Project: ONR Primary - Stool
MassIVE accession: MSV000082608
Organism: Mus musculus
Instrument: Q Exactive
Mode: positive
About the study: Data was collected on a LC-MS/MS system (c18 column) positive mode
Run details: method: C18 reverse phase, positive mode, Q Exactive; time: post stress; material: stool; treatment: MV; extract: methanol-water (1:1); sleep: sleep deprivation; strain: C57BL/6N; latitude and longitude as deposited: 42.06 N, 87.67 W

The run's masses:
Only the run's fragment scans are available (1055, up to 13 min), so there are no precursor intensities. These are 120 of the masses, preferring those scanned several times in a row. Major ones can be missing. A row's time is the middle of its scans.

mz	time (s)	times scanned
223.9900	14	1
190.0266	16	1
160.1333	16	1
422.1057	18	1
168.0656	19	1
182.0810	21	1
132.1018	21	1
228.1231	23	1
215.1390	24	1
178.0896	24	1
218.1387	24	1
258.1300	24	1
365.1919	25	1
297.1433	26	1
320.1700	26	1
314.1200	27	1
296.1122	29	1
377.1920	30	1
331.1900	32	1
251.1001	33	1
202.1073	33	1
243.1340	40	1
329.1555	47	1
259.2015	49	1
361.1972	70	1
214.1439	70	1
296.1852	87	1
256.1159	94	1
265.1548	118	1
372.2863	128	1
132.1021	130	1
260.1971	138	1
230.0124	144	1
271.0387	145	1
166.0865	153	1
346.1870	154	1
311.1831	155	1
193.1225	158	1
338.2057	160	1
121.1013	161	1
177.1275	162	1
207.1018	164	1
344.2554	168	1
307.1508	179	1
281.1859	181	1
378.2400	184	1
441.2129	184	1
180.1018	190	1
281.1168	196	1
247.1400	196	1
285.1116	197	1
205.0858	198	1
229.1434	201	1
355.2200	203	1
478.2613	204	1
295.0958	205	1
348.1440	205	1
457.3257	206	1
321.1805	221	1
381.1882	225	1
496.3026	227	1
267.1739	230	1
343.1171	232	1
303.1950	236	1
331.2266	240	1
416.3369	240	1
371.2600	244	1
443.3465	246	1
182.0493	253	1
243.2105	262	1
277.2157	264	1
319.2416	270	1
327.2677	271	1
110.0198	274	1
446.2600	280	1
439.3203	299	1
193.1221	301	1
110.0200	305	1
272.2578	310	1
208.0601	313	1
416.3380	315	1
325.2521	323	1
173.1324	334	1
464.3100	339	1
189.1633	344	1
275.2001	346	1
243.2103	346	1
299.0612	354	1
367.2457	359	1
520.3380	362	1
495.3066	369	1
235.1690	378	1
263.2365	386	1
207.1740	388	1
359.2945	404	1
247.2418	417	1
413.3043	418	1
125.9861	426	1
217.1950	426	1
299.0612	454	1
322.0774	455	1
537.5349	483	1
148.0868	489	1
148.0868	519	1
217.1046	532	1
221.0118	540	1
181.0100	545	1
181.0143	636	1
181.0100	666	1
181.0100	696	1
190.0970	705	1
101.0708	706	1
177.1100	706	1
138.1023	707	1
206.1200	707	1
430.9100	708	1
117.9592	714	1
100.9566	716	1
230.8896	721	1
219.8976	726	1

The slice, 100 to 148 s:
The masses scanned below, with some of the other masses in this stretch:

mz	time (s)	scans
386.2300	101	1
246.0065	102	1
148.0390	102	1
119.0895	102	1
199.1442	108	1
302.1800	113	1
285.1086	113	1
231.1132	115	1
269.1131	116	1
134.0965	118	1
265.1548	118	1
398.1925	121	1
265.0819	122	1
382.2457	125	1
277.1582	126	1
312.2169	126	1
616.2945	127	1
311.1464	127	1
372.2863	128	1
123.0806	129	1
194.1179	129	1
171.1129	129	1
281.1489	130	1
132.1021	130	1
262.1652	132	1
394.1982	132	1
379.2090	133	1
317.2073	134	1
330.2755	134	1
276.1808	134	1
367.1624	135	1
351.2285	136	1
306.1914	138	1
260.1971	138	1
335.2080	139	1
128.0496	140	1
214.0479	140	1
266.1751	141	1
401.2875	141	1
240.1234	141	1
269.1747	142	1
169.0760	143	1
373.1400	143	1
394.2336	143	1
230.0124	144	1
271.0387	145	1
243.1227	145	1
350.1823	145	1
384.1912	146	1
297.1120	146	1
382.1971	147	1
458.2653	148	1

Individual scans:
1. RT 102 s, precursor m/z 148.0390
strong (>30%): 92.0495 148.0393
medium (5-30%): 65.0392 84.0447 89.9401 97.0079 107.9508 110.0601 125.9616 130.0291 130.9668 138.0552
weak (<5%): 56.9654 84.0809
The ion is C8H6NO2+.
Peak formulas, by exact mass:
m/z 148.0393 C8H6NO2+ (precursor)
m/z 92.0495 C6H6N+ loss of C2O2
m/z 65.0392 C5H5+ loss of C3HNO2
Ranked candidates for C8H7NO3 [M+H-H2O]+:
Formylanthranilic acid, O=CNc1ccccc1C(=O)O, p=0.24
Isatinic acid, Nc1ccccc1C(=O)C(=O)O, p=0.03
other, p=0.73

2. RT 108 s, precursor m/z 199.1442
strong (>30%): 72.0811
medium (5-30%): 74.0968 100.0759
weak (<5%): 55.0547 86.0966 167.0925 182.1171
The ion is C10H19N2O2+.
Peak formulas, by exact mass:
m/z 182.1171 C10H16NO2+ loss of NH3
m/z 100.0759 C5H10NO+ loss of C5H9NO
m/z 86.0966 C5H12N+
m/z 74.0968 C4H12N+
m/z 72.0811 C4H10N+

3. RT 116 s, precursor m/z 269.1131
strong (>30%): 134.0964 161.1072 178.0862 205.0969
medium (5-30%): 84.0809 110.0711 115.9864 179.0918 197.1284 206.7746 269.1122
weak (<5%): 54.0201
Likely formula C12H16N2O5 ([M+H]+, ion C12H17N2O5+).
Peak formulas, by exact mass:
m/z 269.1122 C12H17N2O5+ (precursor)
m/z 205.0969 C11H13N2O2+ loss of CH2O2 + H2O
m/z 197.1284 C10H17N2O2+ loss of C2O3
m/z 178.0862 C10H12NO2+ loss of C2H5NO3
m/z 161.1072 C10H13N2+
m/z 134.0964 C9H12N+
m/z 84.0809 C5H10N+
Ranked candidates for C12H16N2O5 [M+H]+:
NC(CCCCn1c(C=O)ccc1C(=O)O)C(=O)O (in silico), p=0.19
other, p=0.81

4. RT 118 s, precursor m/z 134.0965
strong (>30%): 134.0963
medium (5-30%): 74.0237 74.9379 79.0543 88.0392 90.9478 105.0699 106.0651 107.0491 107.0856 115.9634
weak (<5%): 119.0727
The ion is C9H12N+. A better scan would help confirm this.

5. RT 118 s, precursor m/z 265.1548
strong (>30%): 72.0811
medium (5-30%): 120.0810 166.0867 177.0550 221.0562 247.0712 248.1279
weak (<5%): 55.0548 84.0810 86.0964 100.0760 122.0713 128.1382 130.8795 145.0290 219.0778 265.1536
Tentatively Valylphenylalanine, CC(C)C(N)C(=O)NC(Cc1ccccc1)C(=O)O or a related isomer (C14H20N2O3, [M+H]+).
Peak formulas, by exact mass:
m/z 265.1536 C14H21N2O3+ (precursor)
m/z 248.1279 C14H18NO3+ loss of NH3
m/z 177.0550 C10H9O3+ loss of C4H12N2
m/z 166.0867 C9H12NO2+ loss of C5H9NO
m/z 120.0810 C8H10N+
m/z 72.0811 C4H10N+

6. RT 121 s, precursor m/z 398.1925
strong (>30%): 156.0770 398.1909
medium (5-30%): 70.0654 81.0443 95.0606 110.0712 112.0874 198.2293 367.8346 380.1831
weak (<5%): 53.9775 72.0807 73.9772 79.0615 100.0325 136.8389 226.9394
Likely formula C18H27N3O7 ([M+H]+, ion C18H28N3O7+). A better scan would help confirm this.
Peak formulas, by exact mass:
m/z 398.1909 C18H28N3O7+ (precursor)
m/z 380.1831 C18H26N3O6+ loss of H2O
m/z 156.0770 C6H10N3O2+
m/z 112.0874 C5H10N3+
m/z 110.0712 C5H8N3+
m/z 95.0606 C5H7N2+
m/z 81.0443 C4H5N2+
m/z 72.0807 C4H10N+
m/z 70.0654 C4H8N+

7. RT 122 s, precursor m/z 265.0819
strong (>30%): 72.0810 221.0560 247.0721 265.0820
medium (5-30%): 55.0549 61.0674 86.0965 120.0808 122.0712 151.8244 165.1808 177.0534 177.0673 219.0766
Ion formula probably C12H13N2O5+.

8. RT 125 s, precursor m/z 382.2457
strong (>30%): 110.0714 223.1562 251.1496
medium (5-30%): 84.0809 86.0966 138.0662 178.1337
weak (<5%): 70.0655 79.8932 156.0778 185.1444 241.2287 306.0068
Likely formula C18H31N5O4 ([M+H]+, ion C18H32N5O4+).
Peak formulas, by exact mass:
m/z 251.1496 C12H19N4O2+
m/z 223.1562 C11H19N4O+
m/z 178.1337 C10H16N3+
m/z 138.0662 C6H8N3O+
m/z 110.0714 C5H8N3+
m/z 86.0966 C5H12N+
m/z 84.0809 C5H10N+
m/z 70.0655 C4H8N+
Ranked candidates for C18H31N5O4 [M+H]+:
CC(C)CC(NC(=O)C(CC(C)C)NC(=O)C(N)Cc1cnc[nH]1)C(=O)O, p=0.16
CCC(C)C(NC(=O)C(CC(C)C)NC(=O)C(N)Cc1cnc[nH]1)C(=O)O, p=0.08
CCC(C)C(NC(=O)C(NC(=O)C(N)Cc1cnc[nH]1)C(C)CC)C(=O)O, p=0.08
CCC(C)C(NC(=O)C(N)Cc1cnc[nH]1)C(=O)NC(CC(C)C)C(=O)O, p=0.06
other, p=0.62

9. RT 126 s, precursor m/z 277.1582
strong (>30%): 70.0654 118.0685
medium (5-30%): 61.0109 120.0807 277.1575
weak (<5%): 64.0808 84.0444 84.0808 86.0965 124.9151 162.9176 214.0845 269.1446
Likely formula C12H24N2O3S ([M+H]+, ion C12H25N2O3S+).
Peak formulas, by exact mass:
m/z 277.1575 C12H25N2O3S+ (precursor)
m/z 120.0807 C8H10N+
m/z 118.0685 C5H12NS+
m/z 86.0965 C5H12N+
m/z 70.0654 C4H8N+
m/z 61.0109 C2H5S+

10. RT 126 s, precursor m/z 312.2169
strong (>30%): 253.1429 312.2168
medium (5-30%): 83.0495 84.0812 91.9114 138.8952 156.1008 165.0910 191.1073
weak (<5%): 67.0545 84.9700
Likely formula C17H30NO4 ([M]+, ion C17H30NO4+).
Peak formulas, by exact mass:
m/z 312.2168 C17H30NO4+ (precursor)
m/z 253.1429 C14H21O4+ loss of C3H9N
m/z 165.0910 C10H13O2+
m/z 156.1008 C8H14NO2+
m/z 84.0812 C5H10N+
m/z 83.0495 C5H7O+
m/z 67.0545 C5H7+

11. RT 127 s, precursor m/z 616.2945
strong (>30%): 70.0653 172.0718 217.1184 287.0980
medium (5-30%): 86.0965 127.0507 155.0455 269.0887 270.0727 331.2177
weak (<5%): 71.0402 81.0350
The ion is C25H42N7O11+.
Peak formulas, by exact mass:
m/z 269.0887 C10H13N4O5+
m/z 172.0718 C6H10N3O3+
m/z 155.0455 C6H7N2O3+
m/z 127.0507 C5H7N2O2+
m/z 86.0965 C5H12N+
m/z 70.0653 C4H8N+

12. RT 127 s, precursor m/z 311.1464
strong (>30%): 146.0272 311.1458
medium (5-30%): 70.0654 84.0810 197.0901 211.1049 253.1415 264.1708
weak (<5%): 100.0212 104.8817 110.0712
By mass alone: 110.0712 C5H8N3+, 84.0810 C5H10N+, 70.0654 C4H8N+. No confident formula. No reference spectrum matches.

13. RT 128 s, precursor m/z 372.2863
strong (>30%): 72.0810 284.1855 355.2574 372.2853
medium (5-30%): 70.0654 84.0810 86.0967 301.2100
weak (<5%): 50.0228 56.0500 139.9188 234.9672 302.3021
Ranked ion formulas (unconfirmed): C19H38N3O4+, score 0.88. The first would be C19H37N3O4 as [M+H]+. If C19H38N3O4+: fragment formulas: 355.2574 C19H35N2O4+, 284.1855 C15H26NO4+, 86.0967 C5H12N+, 84.0810 C5H10N+, 72.0810 C4H10N+, 70.0654 C4H8N+. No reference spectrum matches.

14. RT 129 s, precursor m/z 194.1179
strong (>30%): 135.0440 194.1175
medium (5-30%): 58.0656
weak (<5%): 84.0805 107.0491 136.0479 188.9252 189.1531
Tentatively (4-carboxyphenyl)methyl-trimethylazanium, C[N+](C)(C)Cc1ccc(C(=O)O)cc1 or a related isomer (C11H16NO2, [M]+).
Peak formulas, by exact mass:
m/z 194.1175 C11H16NO2+ (precursor)
m/z 135.0440 C8H7O2+ loss of C3H9N
m/z 58.0656 C3H8N+
Ranked candidates for C11H16NO2 [M]+:
(4-carboxyphenyl)methyl-trimethylazanium, C[N+](C)(C)Cc1ccc(C(=O)O)cc1, p=0.50
(3-carboxyphenyl)methyl-trimethylazanium, C[N+](C)(C)Cc1cccc(C(=O)O)c1, p=0.06
other, p=0.44

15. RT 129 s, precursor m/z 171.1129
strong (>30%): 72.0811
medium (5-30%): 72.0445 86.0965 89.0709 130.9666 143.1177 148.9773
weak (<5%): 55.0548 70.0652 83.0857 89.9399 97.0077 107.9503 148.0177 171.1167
Likely formula C8H14N2O2 ([M+H]+, ion C8H15N2O2+).
Peak formulas, by exact mass:
m/z 143.1177 C7H15N2O+ loss of CO
m/z 89.0709 C3H9N2O+ loss of C5H6O
m/z 86.0965 C5H12N+ loss of C3H3NO2
m/z 72.0811 C4H10N+ loss of C4H5NO2
m/z 72.0445 C3H6NO+ loss of C5H9NO
Ranked candidates for C8H14N2O2 [M+H]+:
2-methyl-5-propan-2-yl-2,5-dihydropyrazine-3,6-diol, CC1N=C(O)C(C(C)C)N=C1O, p=0.06
3-(2-methylpropyl)piperazine-2,5-dione, CC(C)CC1NC(=O)CNC1=O, p=0.04
other, p=0.90

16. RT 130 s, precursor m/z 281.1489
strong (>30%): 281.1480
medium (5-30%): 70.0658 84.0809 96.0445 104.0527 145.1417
Ion formula probably C14H21N2O4+. A better scan would help confirm this.
Peak formulas, by exact mass:
m/z 281.1480 C14H21N2O4+ (precursor)
m/z 96.0445 C5H6NO+
m/z 84.0809 C5H10N+
m/z 70.0658 C4H8N+

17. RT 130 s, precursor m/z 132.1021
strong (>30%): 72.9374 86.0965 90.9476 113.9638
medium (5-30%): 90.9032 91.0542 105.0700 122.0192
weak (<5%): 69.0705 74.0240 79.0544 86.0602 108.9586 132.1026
Likely formula C6H13NO2 ([M+H]+, ion C6H14NO2+). Some main peaks are unassigned, so the spectrum may be mixed.

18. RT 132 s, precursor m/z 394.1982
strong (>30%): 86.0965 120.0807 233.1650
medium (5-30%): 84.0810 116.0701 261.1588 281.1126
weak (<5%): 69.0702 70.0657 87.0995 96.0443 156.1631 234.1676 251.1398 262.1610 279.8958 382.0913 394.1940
Tentatively Ile-Phe-Asp, CCC(C)C(N)C(=O)NC(Cc1ccccc1)C(=O)NC(CC(=O)O)C(=O)O or a related isomer (C19H27N3O6, [M+H]+). Class: Carboxylic acids and derivatives.
Peak formulas, by exact mass:
m/z 394.1940 C19H28N3O6+ (precursor)
m/z 281.1126 C13H17N2O5+
m/z 261.1588 C15H21N2O2+
m/z 233.1650 C14H21N2O+
m/z 120.0807 C8H10N+
m/z 116.0701 C5H10NO2+
m/z 86.0965 C5H12N+
m/z 84.0810 C5H10N+

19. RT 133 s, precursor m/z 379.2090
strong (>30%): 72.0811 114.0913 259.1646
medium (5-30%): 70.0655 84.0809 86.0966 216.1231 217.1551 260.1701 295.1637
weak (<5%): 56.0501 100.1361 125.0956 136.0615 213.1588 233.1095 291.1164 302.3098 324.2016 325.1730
Likely formula C16H30N2O8 ([M+H]+, ion C16H31N2O8+). Class: Carboxylic acids and derivatives.
Peak formulas, by exact mass:
m/z 295.1637 C15H23N2O4+
m/z 259.1646 C12H23N2O4+
m/z 217.1551 C10H21N2O3+
m/z 216.1231 C10H18NO4+
m/z 213.1588 C11H21N2O2+
m/z 114.0913 C6H12NO+
m/z 86.0966 C5H12N+
m/z 84.0809 C5H10N+
m/z 72.0811 C4H10N+
m/z 70.0655 C4H8N+

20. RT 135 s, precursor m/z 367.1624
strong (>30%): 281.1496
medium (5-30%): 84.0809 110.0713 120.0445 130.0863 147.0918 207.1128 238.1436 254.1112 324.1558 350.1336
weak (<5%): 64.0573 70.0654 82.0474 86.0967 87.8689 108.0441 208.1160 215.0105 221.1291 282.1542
Ion formula probably C16H23N4O6+. A better scan would help confirm this.
Peak formulas, by exact mass:
m/z 350.1336 C16H20N3O6+ loss of NH3
m/z 324.1558 C15H22N3O5+ loss of HNCO
m/z 281.1496 C14H21N2O4+ loss of C2H2N2O2
m/z 238.1436 C13H20NO3+
m/z 207.1128 C11H15N2O2+
m/z 147.0918 C9H11N2+
m/z 130.0863 C6H12NO2+
m/z 120.0445 C7H6NO+
m/z 110.0713 C5H8N3+
m/z 108.0441 C6H6NO+
m/z 86.0967 C5H12N+
m/z 84.0809 C5H10N+

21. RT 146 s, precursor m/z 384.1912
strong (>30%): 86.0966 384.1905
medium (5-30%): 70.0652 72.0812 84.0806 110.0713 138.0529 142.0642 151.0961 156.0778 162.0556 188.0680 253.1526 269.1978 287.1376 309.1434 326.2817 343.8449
By mass alone: 142.0642 C10H8N+, 110.0713 C5H8N3+, 86.0966 C5H12N+, 84.0806 C5H10N+, 72.0812 C4H10N+, 70.0652 C4H8N+. No confident formula. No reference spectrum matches.

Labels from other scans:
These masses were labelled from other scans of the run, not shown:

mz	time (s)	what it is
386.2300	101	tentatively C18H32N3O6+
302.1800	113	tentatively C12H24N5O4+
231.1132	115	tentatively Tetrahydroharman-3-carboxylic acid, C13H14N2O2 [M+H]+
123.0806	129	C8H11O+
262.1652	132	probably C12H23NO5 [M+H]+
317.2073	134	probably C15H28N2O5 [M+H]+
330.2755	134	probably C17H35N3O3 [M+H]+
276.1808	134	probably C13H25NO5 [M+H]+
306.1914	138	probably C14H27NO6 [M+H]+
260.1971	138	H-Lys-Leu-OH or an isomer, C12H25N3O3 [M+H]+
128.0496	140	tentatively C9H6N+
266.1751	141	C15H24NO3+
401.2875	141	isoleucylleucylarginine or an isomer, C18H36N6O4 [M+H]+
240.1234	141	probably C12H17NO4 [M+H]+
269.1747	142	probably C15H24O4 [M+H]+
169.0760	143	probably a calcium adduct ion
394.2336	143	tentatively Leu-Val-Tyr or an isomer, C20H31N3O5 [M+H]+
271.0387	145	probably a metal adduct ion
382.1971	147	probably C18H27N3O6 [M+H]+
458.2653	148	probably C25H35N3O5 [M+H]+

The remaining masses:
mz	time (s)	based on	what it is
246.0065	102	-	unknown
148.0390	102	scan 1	C8H6NO2+
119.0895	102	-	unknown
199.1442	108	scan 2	C10H19N2O2+
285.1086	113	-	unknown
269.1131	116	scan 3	probably C12H16N2O5 [M+H]+
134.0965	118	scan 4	probably C9H12N+
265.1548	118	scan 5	tentatively Valylphenylalanine or an isomer, C14H20N2O3 [M+H]+
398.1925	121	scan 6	probably C18H27N3O7 [M+H]+
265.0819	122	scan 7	tentatively C12H13N2O5+
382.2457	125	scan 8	probably C18H31N5O4 [M+H]+
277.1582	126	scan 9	probably C12H24N2O3S [M+H]+
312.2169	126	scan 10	probably C17H30NO4 [M]+
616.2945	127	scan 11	C25H42N7O11+
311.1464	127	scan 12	unknown
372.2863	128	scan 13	unknown
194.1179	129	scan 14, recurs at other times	tentatively (4-carboxyphenyl)methyl-trimethylazanium or an isomer, C11H16NO2 [M]+, usually a lab contaminant (perhaps background, or a peak's tail)
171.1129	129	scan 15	probably C8H14N2O2 [M+H]+
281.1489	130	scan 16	tentatively C14H21N2O4+
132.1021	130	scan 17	probably C6H13NO2 [M+H]+ (the spectrum may be mixed)
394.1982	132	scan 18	tentatively Ile-Phe-Asp or an isomer, C19H27N3O6 [M+H]+
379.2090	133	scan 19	probably C16H30N2O8 [M+H]+
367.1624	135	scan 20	tentatively C16H23N4O6+
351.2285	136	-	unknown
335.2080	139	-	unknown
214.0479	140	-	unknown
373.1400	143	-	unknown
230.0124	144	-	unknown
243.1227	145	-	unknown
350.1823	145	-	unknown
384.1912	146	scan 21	unknown
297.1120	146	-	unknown